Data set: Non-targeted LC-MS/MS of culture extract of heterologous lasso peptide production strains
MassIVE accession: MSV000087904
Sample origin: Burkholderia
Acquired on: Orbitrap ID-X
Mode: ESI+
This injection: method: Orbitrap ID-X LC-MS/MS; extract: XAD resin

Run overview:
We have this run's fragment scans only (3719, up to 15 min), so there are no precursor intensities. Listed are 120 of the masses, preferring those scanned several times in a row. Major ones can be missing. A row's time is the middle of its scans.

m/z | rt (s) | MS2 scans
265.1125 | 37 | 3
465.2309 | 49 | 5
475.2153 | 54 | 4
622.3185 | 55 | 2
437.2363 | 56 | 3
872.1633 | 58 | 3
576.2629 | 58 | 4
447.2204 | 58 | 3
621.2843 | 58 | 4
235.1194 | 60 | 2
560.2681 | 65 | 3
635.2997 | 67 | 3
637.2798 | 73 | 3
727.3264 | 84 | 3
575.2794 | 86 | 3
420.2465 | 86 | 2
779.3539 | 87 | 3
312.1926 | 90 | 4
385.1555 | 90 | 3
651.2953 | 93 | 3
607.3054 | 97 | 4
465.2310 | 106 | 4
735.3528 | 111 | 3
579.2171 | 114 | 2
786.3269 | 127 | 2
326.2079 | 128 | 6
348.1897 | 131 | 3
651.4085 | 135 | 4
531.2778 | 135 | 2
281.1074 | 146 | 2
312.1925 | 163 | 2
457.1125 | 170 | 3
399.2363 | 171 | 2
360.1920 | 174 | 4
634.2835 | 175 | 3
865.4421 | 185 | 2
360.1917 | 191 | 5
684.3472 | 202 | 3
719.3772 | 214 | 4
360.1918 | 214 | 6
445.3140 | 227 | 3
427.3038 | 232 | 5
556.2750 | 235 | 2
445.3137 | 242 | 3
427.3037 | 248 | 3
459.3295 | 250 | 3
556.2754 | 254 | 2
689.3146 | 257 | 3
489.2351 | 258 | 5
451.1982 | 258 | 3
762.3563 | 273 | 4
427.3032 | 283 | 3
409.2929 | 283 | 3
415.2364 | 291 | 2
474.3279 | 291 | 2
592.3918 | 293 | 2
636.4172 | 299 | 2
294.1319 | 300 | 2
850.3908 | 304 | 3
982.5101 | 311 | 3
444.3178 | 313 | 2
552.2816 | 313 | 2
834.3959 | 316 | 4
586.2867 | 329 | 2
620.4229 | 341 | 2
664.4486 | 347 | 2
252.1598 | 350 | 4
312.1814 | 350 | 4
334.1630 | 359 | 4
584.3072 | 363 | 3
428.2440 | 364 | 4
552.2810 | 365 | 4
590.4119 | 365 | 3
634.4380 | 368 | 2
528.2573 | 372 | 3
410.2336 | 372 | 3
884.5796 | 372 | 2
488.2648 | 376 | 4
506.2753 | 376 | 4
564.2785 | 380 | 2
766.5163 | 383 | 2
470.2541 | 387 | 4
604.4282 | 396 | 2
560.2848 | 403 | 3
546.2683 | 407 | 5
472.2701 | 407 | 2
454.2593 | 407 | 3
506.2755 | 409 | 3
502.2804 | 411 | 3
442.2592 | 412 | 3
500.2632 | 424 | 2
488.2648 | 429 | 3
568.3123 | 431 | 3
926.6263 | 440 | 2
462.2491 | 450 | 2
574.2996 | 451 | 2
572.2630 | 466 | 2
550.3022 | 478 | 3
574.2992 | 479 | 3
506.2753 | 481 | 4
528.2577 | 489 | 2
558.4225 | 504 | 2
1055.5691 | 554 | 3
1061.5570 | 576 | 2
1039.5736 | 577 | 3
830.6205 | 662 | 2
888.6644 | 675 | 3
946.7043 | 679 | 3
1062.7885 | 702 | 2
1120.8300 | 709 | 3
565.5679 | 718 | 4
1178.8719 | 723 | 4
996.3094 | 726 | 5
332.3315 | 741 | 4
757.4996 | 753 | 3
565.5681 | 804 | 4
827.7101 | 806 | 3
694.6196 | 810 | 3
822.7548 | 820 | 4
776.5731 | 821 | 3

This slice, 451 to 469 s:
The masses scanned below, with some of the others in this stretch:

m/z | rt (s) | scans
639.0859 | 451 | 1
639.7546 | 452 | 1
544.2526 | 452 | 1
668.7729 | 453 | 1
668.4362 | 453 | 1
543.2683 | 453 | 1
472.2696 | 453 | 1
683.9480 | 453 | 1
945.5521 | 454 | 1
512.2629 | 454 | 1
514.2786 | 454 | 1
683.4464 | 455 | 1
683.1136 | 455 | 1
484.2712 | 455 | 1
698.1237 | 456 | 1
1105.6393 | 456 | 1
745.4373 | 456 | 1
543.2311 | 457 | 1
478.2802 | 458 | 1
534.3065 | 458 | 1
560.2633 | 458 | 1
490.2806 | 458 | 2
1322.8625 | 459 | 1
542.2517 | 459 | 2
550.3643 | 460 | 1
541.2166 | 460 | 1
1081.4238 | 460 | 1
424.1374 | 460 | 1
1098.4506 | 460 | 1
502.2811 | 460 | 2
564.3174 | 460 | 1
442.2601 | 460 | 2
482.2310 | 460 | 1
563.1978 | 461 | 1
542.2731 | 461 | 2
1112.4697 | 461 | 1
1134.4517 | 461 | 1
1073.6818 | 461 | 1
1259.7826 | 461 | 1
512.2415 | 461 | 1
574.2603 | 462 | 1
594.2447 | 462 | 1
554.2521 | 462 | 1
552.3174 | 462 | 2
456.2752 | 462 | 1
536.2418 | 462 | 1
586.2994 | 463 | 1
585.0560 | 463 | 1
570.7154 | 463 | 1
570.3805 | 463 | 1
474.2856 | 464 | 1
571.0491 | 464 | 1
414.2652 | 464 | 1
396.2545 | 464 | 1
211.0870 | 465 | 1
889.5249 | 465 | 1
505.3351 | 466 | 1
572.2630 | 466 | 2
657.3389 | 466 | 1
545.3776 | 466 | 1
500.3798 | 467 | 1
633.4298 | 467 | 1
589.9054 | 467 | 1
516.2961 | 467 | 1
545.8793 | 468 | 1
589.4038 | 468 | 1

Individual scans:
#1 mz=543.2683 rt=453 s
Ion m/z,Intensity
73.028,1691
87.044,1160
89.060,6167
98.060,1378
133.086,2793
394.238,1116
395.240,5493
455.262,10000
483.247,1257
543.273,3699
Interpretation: Losses from the precursor: C2H4O2 to 483.247. Low-mass fragments fit 98.060 C5H8NO+, 89.060 C4H9O2+, 87.044 C4H7O2+, 73.028 C3H5O2+. Possible markers: 89.060 (polyethylene glycol unit). No confident formula. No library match.

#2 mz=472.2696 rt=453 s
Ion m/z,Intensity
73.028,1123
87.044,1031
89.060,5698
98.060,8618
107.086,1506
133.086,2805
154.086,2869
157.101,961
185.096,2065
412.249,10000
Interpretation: Ion formula C27H38NO6+; adduct and structure open.
Peaks: 412.249 C25H34NO4+ (loss of C2H4O2) | 185.096 C13H13O+ | 157.101 C12H13+ | 154.086 C8H12NO2+ | 107.086 C8H11+ | 98.060 C5H8NO+ | 87.044 C4H7O2+ | 73.028 C3H5O2+
Ranked candidates: CC(=O)OC(C)C=CC(=O)NC1CC(C)C(CC=C(C)C=CC2OC(C)(O)CC3(CO3)C2O)OC1C as [M+H-2H2O]+, p=9% | C=C1CC2(CO2)C(O)C(C=CC(C)=CCC2OC(C)C(NC(=O)C=CC(C)OC(C)=O)CC2C)O1 as [M+H-H2O]+, p=8% | not listed, p=83%

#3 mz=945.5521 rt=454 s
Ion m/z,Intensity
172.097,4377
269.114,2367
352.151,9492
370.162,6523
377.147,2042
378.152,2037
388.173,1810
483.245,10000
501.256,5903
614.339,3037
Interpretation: Low-mass fragments fit 172.097 C8H14NO3+. No confident formula. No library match.

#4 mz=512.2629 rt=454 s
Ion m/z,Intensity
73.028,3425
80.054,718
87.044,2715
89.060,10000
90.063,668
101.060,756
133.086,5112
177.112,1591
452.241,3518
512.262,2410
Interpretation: C27H39NNaO7+; most likely C27H39NO7 as [M+Na]+. No structure assigned. A better scan would help confirm this.
Peaks: 512.262 C27H39NNaO7+ precursor | 452.241 C25H35NNaO5+ (loss of C2H4O2) | 101.060 C5H9O2+ | 87.044 C4H7O2+ | 73.028 C3H5O2+

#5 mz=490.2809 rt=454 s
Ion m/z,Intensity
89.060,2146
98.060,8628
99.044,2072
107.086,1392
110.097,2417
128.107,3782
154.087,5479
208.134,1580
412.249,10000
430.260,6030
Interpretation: Comes out with scan 4, and the two masses fit one molecule, C27H39NO7, as [M+Na]+ there and [M+H]+ here. So this ion is probably C27H40NO7+.
Peaks: 430.260 C25H36NO5+ (loss of C2H4O2) | 412.249 C25H34NO4+ (loss of C2H6O3) | 208.134 C12H18NO2+ | 154.087 C8H12NO2+ | 128.107 C7H14NO+ | 110.097 C7H12N+ | 107.086 C8H11+ | 99.044 C5H7O2+ | 98.060 C5H8NO+

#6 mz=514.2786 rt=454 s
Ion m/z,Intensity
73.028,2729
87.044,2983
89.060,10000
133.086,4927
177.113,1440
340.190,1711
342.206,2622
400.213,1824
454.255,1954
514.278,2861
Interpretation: Tentative composition C27H41NNaO7+. This ion alone may not settle the call.
Peaks: 514.278 C27H41NNaO7+ precursor | 454.255 C25H37NNaO5+ (loss of C2H4O2) | 400.213 C23H30NO5+ | 342.206 C21H28NO3+ | 340.190 C21H26NO3+ | 87.044 C4H7O2+ | 73.028 C3H5O2+

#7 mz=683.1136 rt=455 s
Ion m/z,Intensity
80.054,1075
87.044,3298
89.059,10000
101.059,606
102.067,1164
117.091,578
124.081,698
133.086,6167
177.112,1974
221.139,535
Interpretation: Low-mass fragments fit 117.091 C6H13O2+, 89.059 C4H9O2+, 87.044 C4H7O2+. Possible markers: 89.059 (polyethylene glycol unit). No confident formula. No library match.

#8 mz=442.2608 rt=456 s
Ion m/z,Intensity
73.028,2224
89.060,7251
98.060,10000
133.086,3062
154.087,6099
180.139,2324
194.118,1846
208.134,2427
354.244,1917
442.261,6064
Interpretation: Ion formula C26H36NO5+; adduct and structure open.
Peaks: 442.261 C26H36NO5+ precursor | 354.244 C23H32NO2+ (loss of C3H4O3) | 208.134 C12H18NO2+ | 194.118 C11H16NO2+ | 180.139 C11H18NO+ | 154.087 C8H12NO2+ | 98.060 C5H8NO+ | 73.028 C3H5O2+

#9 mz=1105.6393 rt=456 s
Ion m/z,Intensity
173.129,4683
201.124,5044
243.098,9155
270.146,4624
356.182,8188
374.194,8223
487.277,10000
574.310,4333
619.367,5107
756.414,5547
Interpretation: Low-mass fragments fit 173.129 C8H17N2O2+. No confident formula. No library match.

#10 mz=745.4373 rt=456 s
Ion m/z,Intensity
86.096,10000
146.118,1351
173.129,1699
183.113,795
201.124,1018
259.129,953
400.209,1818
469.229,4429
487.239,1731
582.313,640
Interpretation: Low-mass fragments fit 173.129 C8H17N2O2+, 146.118 C7H16NO2+, 86.096 C5H12N+. Possible markers: 86.096 (leucine or isoleucine immonium). No confident formula. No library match.

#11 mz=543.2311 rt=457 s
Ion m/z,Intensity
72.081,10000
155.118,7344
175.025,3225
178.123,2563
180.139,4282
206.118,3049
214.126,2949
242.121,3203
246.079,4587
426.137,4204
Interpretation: C24H39N4O6S2+; most likely C24H38N4O6S2 as [M+H]+. No structure assigned. A better scan would help confirm this.
Peaks: 246.079 C10H16NO4S+ | 242.121 C12H20NO2S+ | 214.126 C11H20NOS+ | 206.118 C12H16NO2+ | 180.139 C11H18NO+ | 178.123 C11H16NO+ | 155.118 C8H15N2O+ | 72.081 C4H10N+
Ranked candidates for C24H38N4O6S2 [M+H]+: CC=C1NC(=O)C(CS)NC(=O)C(C(C)C)NC(=O)CC(C=CCCS)OC(=O)C(C(C)C)NC1=O, p=15% | CC=C(NC=O)C(=O)NC(C(=O)OC1C=CCCSSCCNC(=O)C(C(C)C)NC(=O)C1)C(C)C, p=4% | CC=C1NC(=O)C2CSSCCC=CC(CC(=O)NC(C(C)C)C(O)N2)OC(=O)C(C(C)C)NC1=O, p=3% | CC=C1NC(=O)C2CSSCCCCC(CC(=O)NC(C(C)C)C(=O)N2)OC(=O)C(C(C)C)NC1=O (in silico), p=3% | not listed, p=75%

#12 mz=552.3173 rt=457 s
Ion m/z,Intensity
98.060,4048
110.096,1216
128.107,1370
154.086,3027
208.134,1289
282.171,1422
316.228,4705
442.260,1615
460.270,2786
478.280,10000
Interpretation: Ion formula C29H46NO9+; adduct and structure open.
Peaks: 478.280 C26H40NO7+ (loss of C3H6O2) | 460.270 C26H38NO6+ (loss of C3H8O3) | 442.260 C26H36NO5+ | 316.228 C20H30NO2+ | 282.171 C15H24NO4+ | 208.134 C12H18NO2+ | 154.086 C8H12NO2+ | 128.107 C7H14NO+ | 110.096 C7H12N+ | 98.060 C5H8NO+

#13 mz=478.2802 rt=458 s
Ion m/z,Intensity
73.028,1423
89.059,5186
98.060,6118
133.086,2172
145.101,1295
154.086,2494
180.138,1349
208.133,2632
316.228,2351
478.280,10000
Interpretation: Tentative composition C26H40NO7+.
Peaks: 478.280 C26H40NO7+ precursor | 316.228 C20H30NO2+ | 208.133 C12H18NO2+ | 180.138 C11H18NO+ | 154.086 C8H12NO2+ | 145.101 C11H13+ | 98.060 C5H8NO+ | 73.028 C3H5O2+

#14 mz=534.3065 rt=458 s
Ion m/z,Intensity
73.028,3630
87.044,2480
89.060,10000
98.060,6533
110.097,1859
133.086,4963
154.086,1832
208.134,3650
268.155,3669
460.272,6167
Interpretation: Ion formula C29H44NO8+; adduct and structure open. This ion alone may not settle the call.
Peaks: 460.272 C26H38NO6+ (loss of C3H6O2) | 268.155 C14H22NO4+ | 208.134 C12H18NO2+ | 154.086 C8H12NO2+ | 110.097 C7H12N+ | 98.060 C5H8NO+ | 87.044 C4H7O2+ | 73.028 C3H5O2+

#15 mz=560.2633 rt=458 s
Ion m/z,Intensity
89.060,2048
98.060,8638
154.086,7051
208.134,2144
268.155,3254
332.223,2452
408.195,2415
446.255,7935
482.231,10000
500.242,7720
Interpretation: C27H43ClNO9+; most likely C27H42ClNO9 as [M+H]+. No structure assigned. Likely class: Fatty Acyls.
Peaks: 500.242 C25H39ClNO7+ (loss of C2H4O2) | 482.231 C25H37ClNO6+ (loss of C2H6O3) | 446.255 C25H36NO6+ | 408.195 C22H31ClNO4+ | 332.223 C20H30NO3+ | 268.155 C14H22NO4+ | 208.134 C12H18NO2+ | 154.086 C8H12NO2+ | 98.060 C5H8NO+ | 89.060 C4H9O2+
Ranked candidates for C27H42ClNO9 [M+H]+: CC(=O)OC(C)C=CC(=O)NC1CC(C)C(CC=C(C)C=CC2OC(C)(O)C(O)C(O)(CCl)C2O)OC1C (in silico), p=10% | not listed, p=90%

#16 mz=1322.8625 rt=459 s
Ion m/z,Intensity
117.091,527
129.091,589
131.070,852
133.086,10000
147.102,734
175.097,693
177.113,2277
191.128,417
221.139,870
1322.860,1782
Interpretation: Low-mass fragments fit 147.102 C7H15O3+, 131.070 C6H11O3+, 129.091 C7H13O2+, 117.091 C6H13O2+. No confident formula. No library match.

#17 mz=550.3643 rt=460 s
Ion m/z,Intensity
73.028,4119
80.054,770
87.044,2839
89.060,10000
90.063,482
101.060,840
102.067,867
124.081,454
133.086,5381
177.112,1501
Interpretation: Low-mass fragments fit 101.060 C5H9O2+, 89.060 C4H9O2+, 87.044 C4H7O2+, 73.028 C3H5O2+. Possible markers: 89.060 (polyethylene glycol unit). No confident formula. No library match.

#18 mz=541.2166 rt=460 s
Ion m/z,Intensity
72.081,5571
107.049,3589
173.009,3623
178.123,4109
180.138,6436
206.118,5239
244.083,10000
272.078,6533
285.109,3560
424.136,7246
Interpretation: Ion formula C24H37N4O6S2+; adduct and structure open.
Peaks: 424.136 C19H26N3O4S2+ | 272.078 C12H18NO2S2+ | 206.118 C12H16NO2+ | 180.138 C11H18NO+ | 178.123 C11H16NO+ | 107.049 C7H7O+ | 72.081 C4H10N+

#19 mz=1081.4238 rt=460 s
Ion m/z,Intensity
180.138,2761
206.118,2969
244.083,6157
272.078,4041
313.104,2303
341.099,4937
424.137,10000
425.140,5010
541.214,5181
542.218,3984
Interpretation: The ion at 541.214 would be the monomer if this is a proton-bound dimer. No confident formula. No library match.

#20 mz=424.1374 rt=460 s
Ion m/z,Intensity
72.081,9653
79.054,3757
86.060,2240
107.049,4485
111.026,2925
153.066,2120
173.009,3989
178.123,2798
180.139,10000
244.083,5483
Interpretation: Low-mass fragments fit 153.066 C7H9N2O2+, 107.049 C7H7O+, 86.060 C4H8NO+, 79.054 C6H7+, 72.081 C4H10N+. Candidate ion formulas, none certain: C19H26N3O4S2+ 0.28. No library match.

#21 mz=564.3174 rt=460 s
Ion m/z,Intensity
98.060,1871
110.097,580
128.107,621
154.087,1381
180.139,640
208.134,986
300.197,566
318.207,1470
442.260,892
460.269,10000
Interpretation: Tentatively COC(=O)CCC1CC2(CO2)C(O)C(C=CC(C)=CCC2OC(C)C(NC(=O)C=CC(C)OC(C)=O)CC2C)O1 or a related isomer (C30H45NO9, [M+H]+).
Peaks: 460.269 C26H38NO6+ | 442.260 C26H36NO5+ | 318.207 C19H28NO3+ | 300.197 C19H26NO2+ | 208.134 C12H18NO2+ | 180.139 C11H18NO+ | 154.087 C8H12NO2+ | 128.107 C7H14NO+ | 110.097 C7H12N+ | 98.060 C5H8NO+

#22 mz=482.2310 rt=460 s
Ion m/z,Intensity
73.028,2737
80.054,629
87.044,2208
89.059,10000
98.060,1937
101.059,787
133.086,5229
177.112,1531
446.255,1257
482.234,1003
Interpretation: Low-mass fragments fit 98.060 C5H8NO+, 89.059 C4H9O2+, 87.044 C4H7O2+, 73.028 C3H5O2+. Possible markers: 89.059 (polyethylene glycol unit). Candidate ion formulas, none certain: C24H37NO7P+ 0.38. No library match.

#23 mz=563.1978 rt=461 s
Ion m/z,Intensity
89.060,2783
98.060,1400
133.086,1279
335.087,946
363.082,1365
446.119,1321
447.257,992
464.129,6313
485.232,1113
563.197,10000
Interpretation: [M+Na]+ of C24H36N4O6S2; probably Romidepsin, CC=C1NC(=O)C2CSSCCC=CC(CC(=O)NC(C(C)C)C(=O)N2)OC(=O)C(C(C)C)NC1=O or a near isomer.
Peaks: 563.197 C24H36N4NaO6S2+ precursor | 485.232 C24H36N3NaO4S+• | 464.129 C19H27N3NaO5S2+ (loss of C5H9NO) | 363.082 C15H20N2NaO3S2+ | 98.060 C5H8NO+
Ranked candidates for C24H36N4O6S2 [M+Na]+: Romidepsin, CC=C1NC(=O)C2CSSCCC=CC(CC(=O)NC(C(C)C)C(=O)N2)OC(=O)C(C(C)C)NC1=O, p=24% | CC=C1NC(=O)C2CSSCCC=CC(COC(=O)C(C(C)C)NC1=O)C(=O)NC(C(C)C)C(=O)N2, p=4% | not listed, p=72%

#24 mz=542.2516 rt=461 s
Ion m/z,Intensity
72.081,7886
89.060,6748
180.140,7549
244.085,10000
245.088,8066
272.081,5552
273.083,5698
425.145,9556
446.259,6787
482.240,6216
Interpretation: Tentative composition C27H41ClNO8+. A better scan would help confirm this.

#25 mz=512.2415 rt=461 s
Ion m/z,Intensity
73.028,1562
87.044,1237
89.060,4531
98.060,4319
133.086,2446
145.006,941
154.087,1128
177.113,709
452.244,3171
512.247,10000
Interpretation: Low-mass fragments fit 154.087 C8H12NO2+, 98.060 C5H8NO+, 89.060 C4H9O2+, 87.044 C4H7O2+, 73.028 C3H5O2+. Possible markers: 89.060 (polyethylene glycol unit). No confident formula. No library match.

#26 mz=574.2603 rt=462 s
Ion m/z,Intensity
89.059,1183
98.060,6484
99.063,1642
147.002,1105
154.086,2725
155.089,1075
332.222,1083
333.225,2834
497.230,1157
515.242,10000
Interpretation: Low-mass fragments fit 89.059 C4H9O2+. No confident formula. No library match.

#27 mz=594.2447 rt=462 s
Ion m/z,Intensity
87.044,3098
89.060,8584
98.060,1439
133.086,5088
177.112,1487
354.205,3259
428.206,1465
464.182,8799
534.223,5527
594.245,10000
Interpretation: C28H42ClNNaO9+; most likely C28H42ClNO9 as [M+Na]+. No structure assigned. A better scan would help confirm this.
Peaks: 594.245 C28H42ClNNaO9+ precursor | 534.223 C26H38ClNNaO7+ (loss of C2H4O2) | 177.112 C8H17O4+ | 98.060 C5H8NO+ | 89.060 C4H9O2+ | 87.044 C4H7O2+
Ranked candidates for C28H42ClNO9 [M+Na]+: Thailanstatin B, CC(=O)OC(C)C=CC(=O)NC1CC(C)C(CC=C(C)C=CC2OC(CC(=O)O)CC(O)(CCl)C2O)OC1C, p=34% | not listed, p=66%

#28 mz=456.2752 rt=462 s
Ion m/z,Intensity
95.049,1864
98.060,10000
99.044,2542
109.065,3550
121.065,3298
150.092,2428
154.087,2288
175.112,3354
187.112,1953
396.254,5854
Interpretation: Ion formula C27H38NO5+; adduct and structure open.
Peaks: 396.254 C25H34NO3+ (loss of C2H4O2) | 187.112 C13H15O+ | 175.112 C12H15O+ | 154.087 C8H12NO2+ | 150.092 C9H12NO+ | 121.065 C8H9O+ | 109.065 C7H9O+ | 99.044 C5H7O2+ | 98.060 C5H8NO+ | 95.049 C6H7O+

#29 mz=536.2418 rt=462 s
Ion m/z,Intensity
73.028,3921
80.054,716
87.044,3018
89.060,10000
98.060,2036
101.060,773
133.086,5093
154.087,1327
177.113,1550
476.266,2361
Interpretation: C28H39ClNO7+; most likely C28H40ClNO8 as [M+H-H2O]+. No structure assigned. A better scan would help confirm this.
Peaks: 476.266 C26H38NO7+ (loss of C2HCl) | 154.087 C8H12NO2+ | 101.060 C5H9O2+ | 98.060 C5H8NO+ | 87.044 C4H7O2+ | 73.028 C3H5O2+

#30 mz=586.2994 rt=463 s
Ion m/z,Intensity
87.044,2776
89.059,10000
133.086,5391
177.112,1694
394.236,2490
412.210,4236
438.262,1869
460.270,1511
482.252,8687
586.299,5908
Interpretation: Comes out with scan 21, and the two masses fit one molecule, C30H45NO9, as [M+H]+ there and [M+Na]+ here. So this ion is probably C30H45NNaO9+.
Peaks: 586.299 C30H45NNaO9+ precursor | 482.252 C26H37NNaO6+ | 460.270 C26H38NO6+ | 438.262 C25H37NNaO4+ | 177.112 C8H17O4+ | 89.059 C4H9O2+ | 87.044 C4H7O2+
Ranked candidates for C30H45NO9 [M+Na]+: COC(=O)CC1CC2(CO2)C(OC)C(C=CC(C)=CCC2OC(C)C(NC(=O)C=CC(C)OC(C)=O)CC2C)O1, p=7% | COC1(C)CC2(CO2)C(OC(C)=O)C(C=CC(C)=CCC2OC(C)C(NC(=O)C=CC(C)OC(C)=O)CC2C)O1, p=7% | not listed, p=86%

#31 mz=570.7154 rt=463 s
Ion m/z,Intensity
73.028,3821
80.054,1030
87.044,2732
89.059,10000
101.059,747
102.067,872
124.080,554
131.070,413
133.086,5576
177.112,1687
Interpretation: Low-mass fragments fit 89.059 C4H9O2+, 87.044 C4H7O2+, 73.028 C3H5O2+. Possible markers: 89.059 (polyethylene glycol unit). No confident formula. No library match.

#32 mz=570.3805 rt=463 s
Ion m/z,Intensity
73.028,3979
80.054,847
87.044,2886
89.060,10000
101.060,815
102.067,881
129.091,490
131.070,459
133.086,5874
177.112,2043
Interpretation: Low-mass fragments fit 101.060 C5H9O2+, 89.060 C4H9O2+, 87.044 C4H7O2+, 73.028 C3H5O2+. Possible markers: 89.060 (polyethylene glycol unit). No confident formula. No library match.

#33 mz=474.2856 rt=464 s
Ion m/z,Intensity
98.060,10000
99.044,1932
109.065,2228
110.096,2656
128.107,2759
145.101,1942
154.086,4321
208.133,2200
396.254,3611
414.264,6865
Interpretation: Tentatively CC(=O)OC(C)C=CC(=O)NC1CC(C)C(CC=C(C)C=CC2OC(C)CC3(CO3)C2O)OC1C or a related isomer (C27H41NO7, [M+H-H2O]+).
Peaks: 414.264 C25H36NO4+ (loss of C2H4O2) | 396.254 C25H34NO3+ (loss of C2H6O3) | 208.133 C12H18NO2+ | 154.086 C8H12NO2+ | 145.101 C11H13+ | 128.107 C7H14NO+ | 110.096 C7H12N+ | 109.065 C7H9O+ | 99.044 C5H7O2+ | 98.060 C5H8NO+
Ranked candidates: CC(=O)OC(C)C=CC(=O)NC1CC(C)C(CC=C(C)C=CC2OC(C)CC3(CO3)C2O)OC1C as [M+H-H2O]+, p=11% | CC(=O)OC(C)C=CC(=O)NC1CC(C)C(CC=C(C)C=CC2CC3(CO3)CC(C)(O)O2)OC1C as [M+H-H2O]+, p=4% | CC(=O)OC(C)C=CC(=O)NC1CC(C)C(CC=C(C)C=CC2CC3(C=C(C)O2)CO3)OC1C as [M+H]+ (in silico), p=3% | not listed, p=82%

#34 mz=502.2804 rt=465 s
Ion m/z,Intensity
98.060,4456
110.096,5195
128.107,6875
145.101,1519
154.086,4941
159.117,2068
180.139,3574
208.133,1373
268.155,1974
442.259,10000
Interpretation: Ion formula C28H40NO7+; adduct and structure open.
Peaks: 442.259 C26H36NO5+ (loss of C2H4O2) | 268.155 C14H22NO4+ | 208.133 C12H18NO2+ | 180.139 C11H18NO+ | 159.117 C12H15+ | 154.086 C8H12NO2+ | 145.101 C11H13+ | 128.107 C7H14NO+ | 110.096 C7H12N+ | 98.060 C5H8NO+

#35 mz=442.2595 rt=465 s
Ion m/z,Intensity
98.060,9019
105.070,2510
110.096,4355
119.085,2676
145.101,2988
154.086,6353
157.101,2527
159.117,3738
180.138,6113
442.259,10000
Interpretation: Ion formula C26H36NO5+; adduct and structure open.
Peaks: 442.259 C26H36NO5+ precursor | 180.138 C11H18NO+ | 159.117 C12H15+ | 157.101 C12H13+ | 154.086 C8H12NO2+ | 145.101 C11H13+ | 119.085 C9H11+ | 110.096 C7H12N+ | 105.070 C8H9+ | 98.060 C5H8NO+

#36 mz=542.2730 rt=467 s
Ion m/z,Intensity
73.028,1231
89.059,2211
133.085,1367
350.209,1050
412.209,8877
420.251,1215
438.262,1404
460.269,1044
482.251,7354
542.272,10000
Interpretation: C28H41NNaO8+; most likely C28H41NO8 as [M+Na]+. No structure assigned.
Peaks: 542.272 C28H41NNaO8+ precursor | 482.251 C26H37NNaO6+ (loss of C2H4O2) | 438.262 C25H37NNaO4+ | 420.251 C25H35NNaO3+ | 412.209 C22H31NNaO5+ | 350.209 C21H29NNaO2+ | 73.028 C3H5O2+

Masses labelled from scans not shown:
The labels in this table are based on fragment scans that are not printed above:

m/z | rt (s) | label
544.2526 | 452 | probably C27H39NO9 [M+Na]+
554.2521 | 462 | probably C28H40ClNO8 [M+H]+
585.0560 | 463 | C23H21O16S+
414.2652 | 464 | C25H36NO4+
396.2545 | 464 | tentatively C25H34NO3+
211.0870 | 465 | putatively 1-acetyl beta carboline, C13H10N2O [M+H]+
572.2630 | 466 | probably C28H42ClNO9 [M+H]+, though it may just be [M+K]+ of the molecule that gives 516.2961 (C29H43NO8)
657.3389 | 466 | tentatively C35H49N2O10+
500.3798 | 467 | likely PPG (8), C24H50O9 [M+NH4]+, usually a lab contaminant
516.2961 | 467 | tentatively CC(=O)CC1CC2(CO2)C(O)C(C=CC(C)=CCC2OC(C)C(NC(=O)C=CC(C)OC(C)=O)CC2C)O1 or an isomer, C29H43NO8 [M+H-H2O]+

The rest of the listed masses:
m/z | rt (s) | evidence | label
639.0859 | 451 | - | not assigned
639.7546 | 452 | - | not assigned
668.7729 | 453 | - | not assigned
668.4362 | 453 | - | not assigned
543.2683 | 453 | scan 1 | not assigned
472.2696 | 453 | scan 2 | C27H38NO6+
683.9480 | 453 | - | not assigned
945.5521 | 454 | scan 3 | not assigned
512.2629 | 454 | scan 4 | probably C27H39NO7 [M+Na]+
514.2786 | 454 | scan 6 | tentatively C27H41NNaO7+
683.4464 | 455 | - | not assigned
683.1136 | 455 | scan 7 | not assigned
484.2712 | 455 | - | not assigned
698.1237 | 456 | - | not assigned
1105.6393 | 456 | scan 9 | not assigned
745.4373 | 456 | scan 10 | not assigned
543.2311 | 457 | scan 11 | probably C24H38N4O6S2 [M+H]+
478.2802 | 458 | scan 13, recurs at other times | tentatively C26H40NO7+ (perhaps background, or a peak's tail)
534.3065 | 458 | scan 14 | probably C29H44NO8+
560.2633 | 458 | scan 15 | probably C27H42ClNO9 [M+H]+
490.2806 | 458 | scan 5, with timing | probably [M+H]+ of the molecule that gives 512.2629 (C27H39NO7)
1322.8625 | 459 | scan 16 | not assigned
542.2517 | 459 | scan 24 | tentatively C27H41ClNO8+
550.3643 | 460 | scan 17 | not assigned
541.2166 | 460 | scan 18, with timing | probably [M+H]+ of the molecule that gives 563.1978 (likely Romidepsin or an isomer)
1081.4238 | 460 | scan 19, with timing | probably [2M+H]+ of the molecule that gives 563.1978 (likely Romidepsin or an isomer)
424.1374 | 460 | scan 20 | not assigned
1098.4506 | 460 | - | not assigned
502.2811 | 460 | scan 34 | C28H40NO7+
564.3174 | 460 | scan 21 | tentatively COC(=O)CCC1CC2(CO2)C(O)C(C=CC(C)=CCC2OC(C)C(NC(=O)C=CC(C)OC(C)=O)CC2C)O1 or an isomer, C30H45NO9 [M+H]+
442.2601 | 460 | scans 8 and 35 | C26H36NO5+
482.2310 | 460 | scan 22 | not assigned
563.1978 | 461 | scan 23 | likely Romidepsin or an isomer, C24H36N4O6S2 [M+Na]+
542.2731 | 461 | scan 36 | probably C28H41NO8 [M+Na]+
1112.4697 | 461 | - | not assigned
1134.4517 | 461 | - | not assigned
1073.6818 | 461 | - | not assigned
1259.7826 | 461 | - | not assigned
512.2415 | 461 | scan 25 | not assigned
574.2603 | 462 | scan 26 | not assigned
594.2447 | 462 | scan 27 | probably C28H42ClNO9 [M+Na]+
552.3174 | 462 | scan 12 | C29H46NO9+
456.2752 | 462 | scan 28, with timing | probably [M+H-2H2O]+ of the molecule that gives 474.2856 (C27H41NO7)
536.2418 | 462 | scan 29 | probably C28H40ClNO8 [M+H-H2O]+
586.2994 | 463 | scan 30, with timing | probably [M+Na]+ of the molecule that gives 564.3174 (C30H45NO9)
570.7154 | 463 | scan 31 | not assigned
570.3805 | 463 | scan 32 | not assigned
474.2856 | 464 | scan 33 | tentatively CC(=O)OC(C)C=CC(=O)NC1CC(C)C(CC=C(C)C=CC2OC(C)CC3(CO3)C2O)OC1C or an isomer, C27H41NO7 [M+H-H2O]+
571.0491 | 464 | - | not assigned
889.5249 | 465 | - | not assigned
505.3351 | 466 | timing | probably [M+Na]+ of the molecule that gives 500.3798 (likely PPG (8)), usually a lab contaminant
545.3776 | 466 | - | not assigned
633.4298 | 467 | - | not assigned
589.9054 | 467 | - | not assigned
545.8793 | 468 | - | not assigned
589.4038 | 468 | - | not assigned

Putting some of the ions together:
- At 454 s, 2 masses probably come from one molecule, C27H39NO7: 512.2629 [M+Na]+ and 490.2806 [M+H]+.
- At 460 s, 2 masses probably come from one molecule, tentatively COC(=O)CCC1CC2(CO2)C(O)C(C=CC(C)=CCC2OC(C)C(NC(=O)C=CC(C)OC(C)=O)CC2C)O1 or an isomer (C30H45NO9): 564.3174 [M+H]+ and 586.2994 [M+Na]+.
- At 461 s, 3 masses probably come from one molecule, likely Romidepsin or an isomer (C24H36N4O6S2): 563.1978 [M+Na]+, 541.2166 [M+H]+ and 1081.4238 [2M+H]+.
- At 464 s, 2 masses probably come from one molecule, tentatively CC(=O)OC(C)C=CC(=O)NC1CC(C)C(CC=C(C)C=CC2OC(C)CC3(CO3)C2O)OC1C or an isomer (C27H41NO7): 474.2856 [M+H-H2O]+ and 456.2752 [M+H-2H2O]+.
- At 467 s, 2 masses probably come from one molecule, likely PPG (8) (C24H50O9), usually a lab contaminant: 500.3798 [M+NH4]+ and 505.3351 [M+Na]+.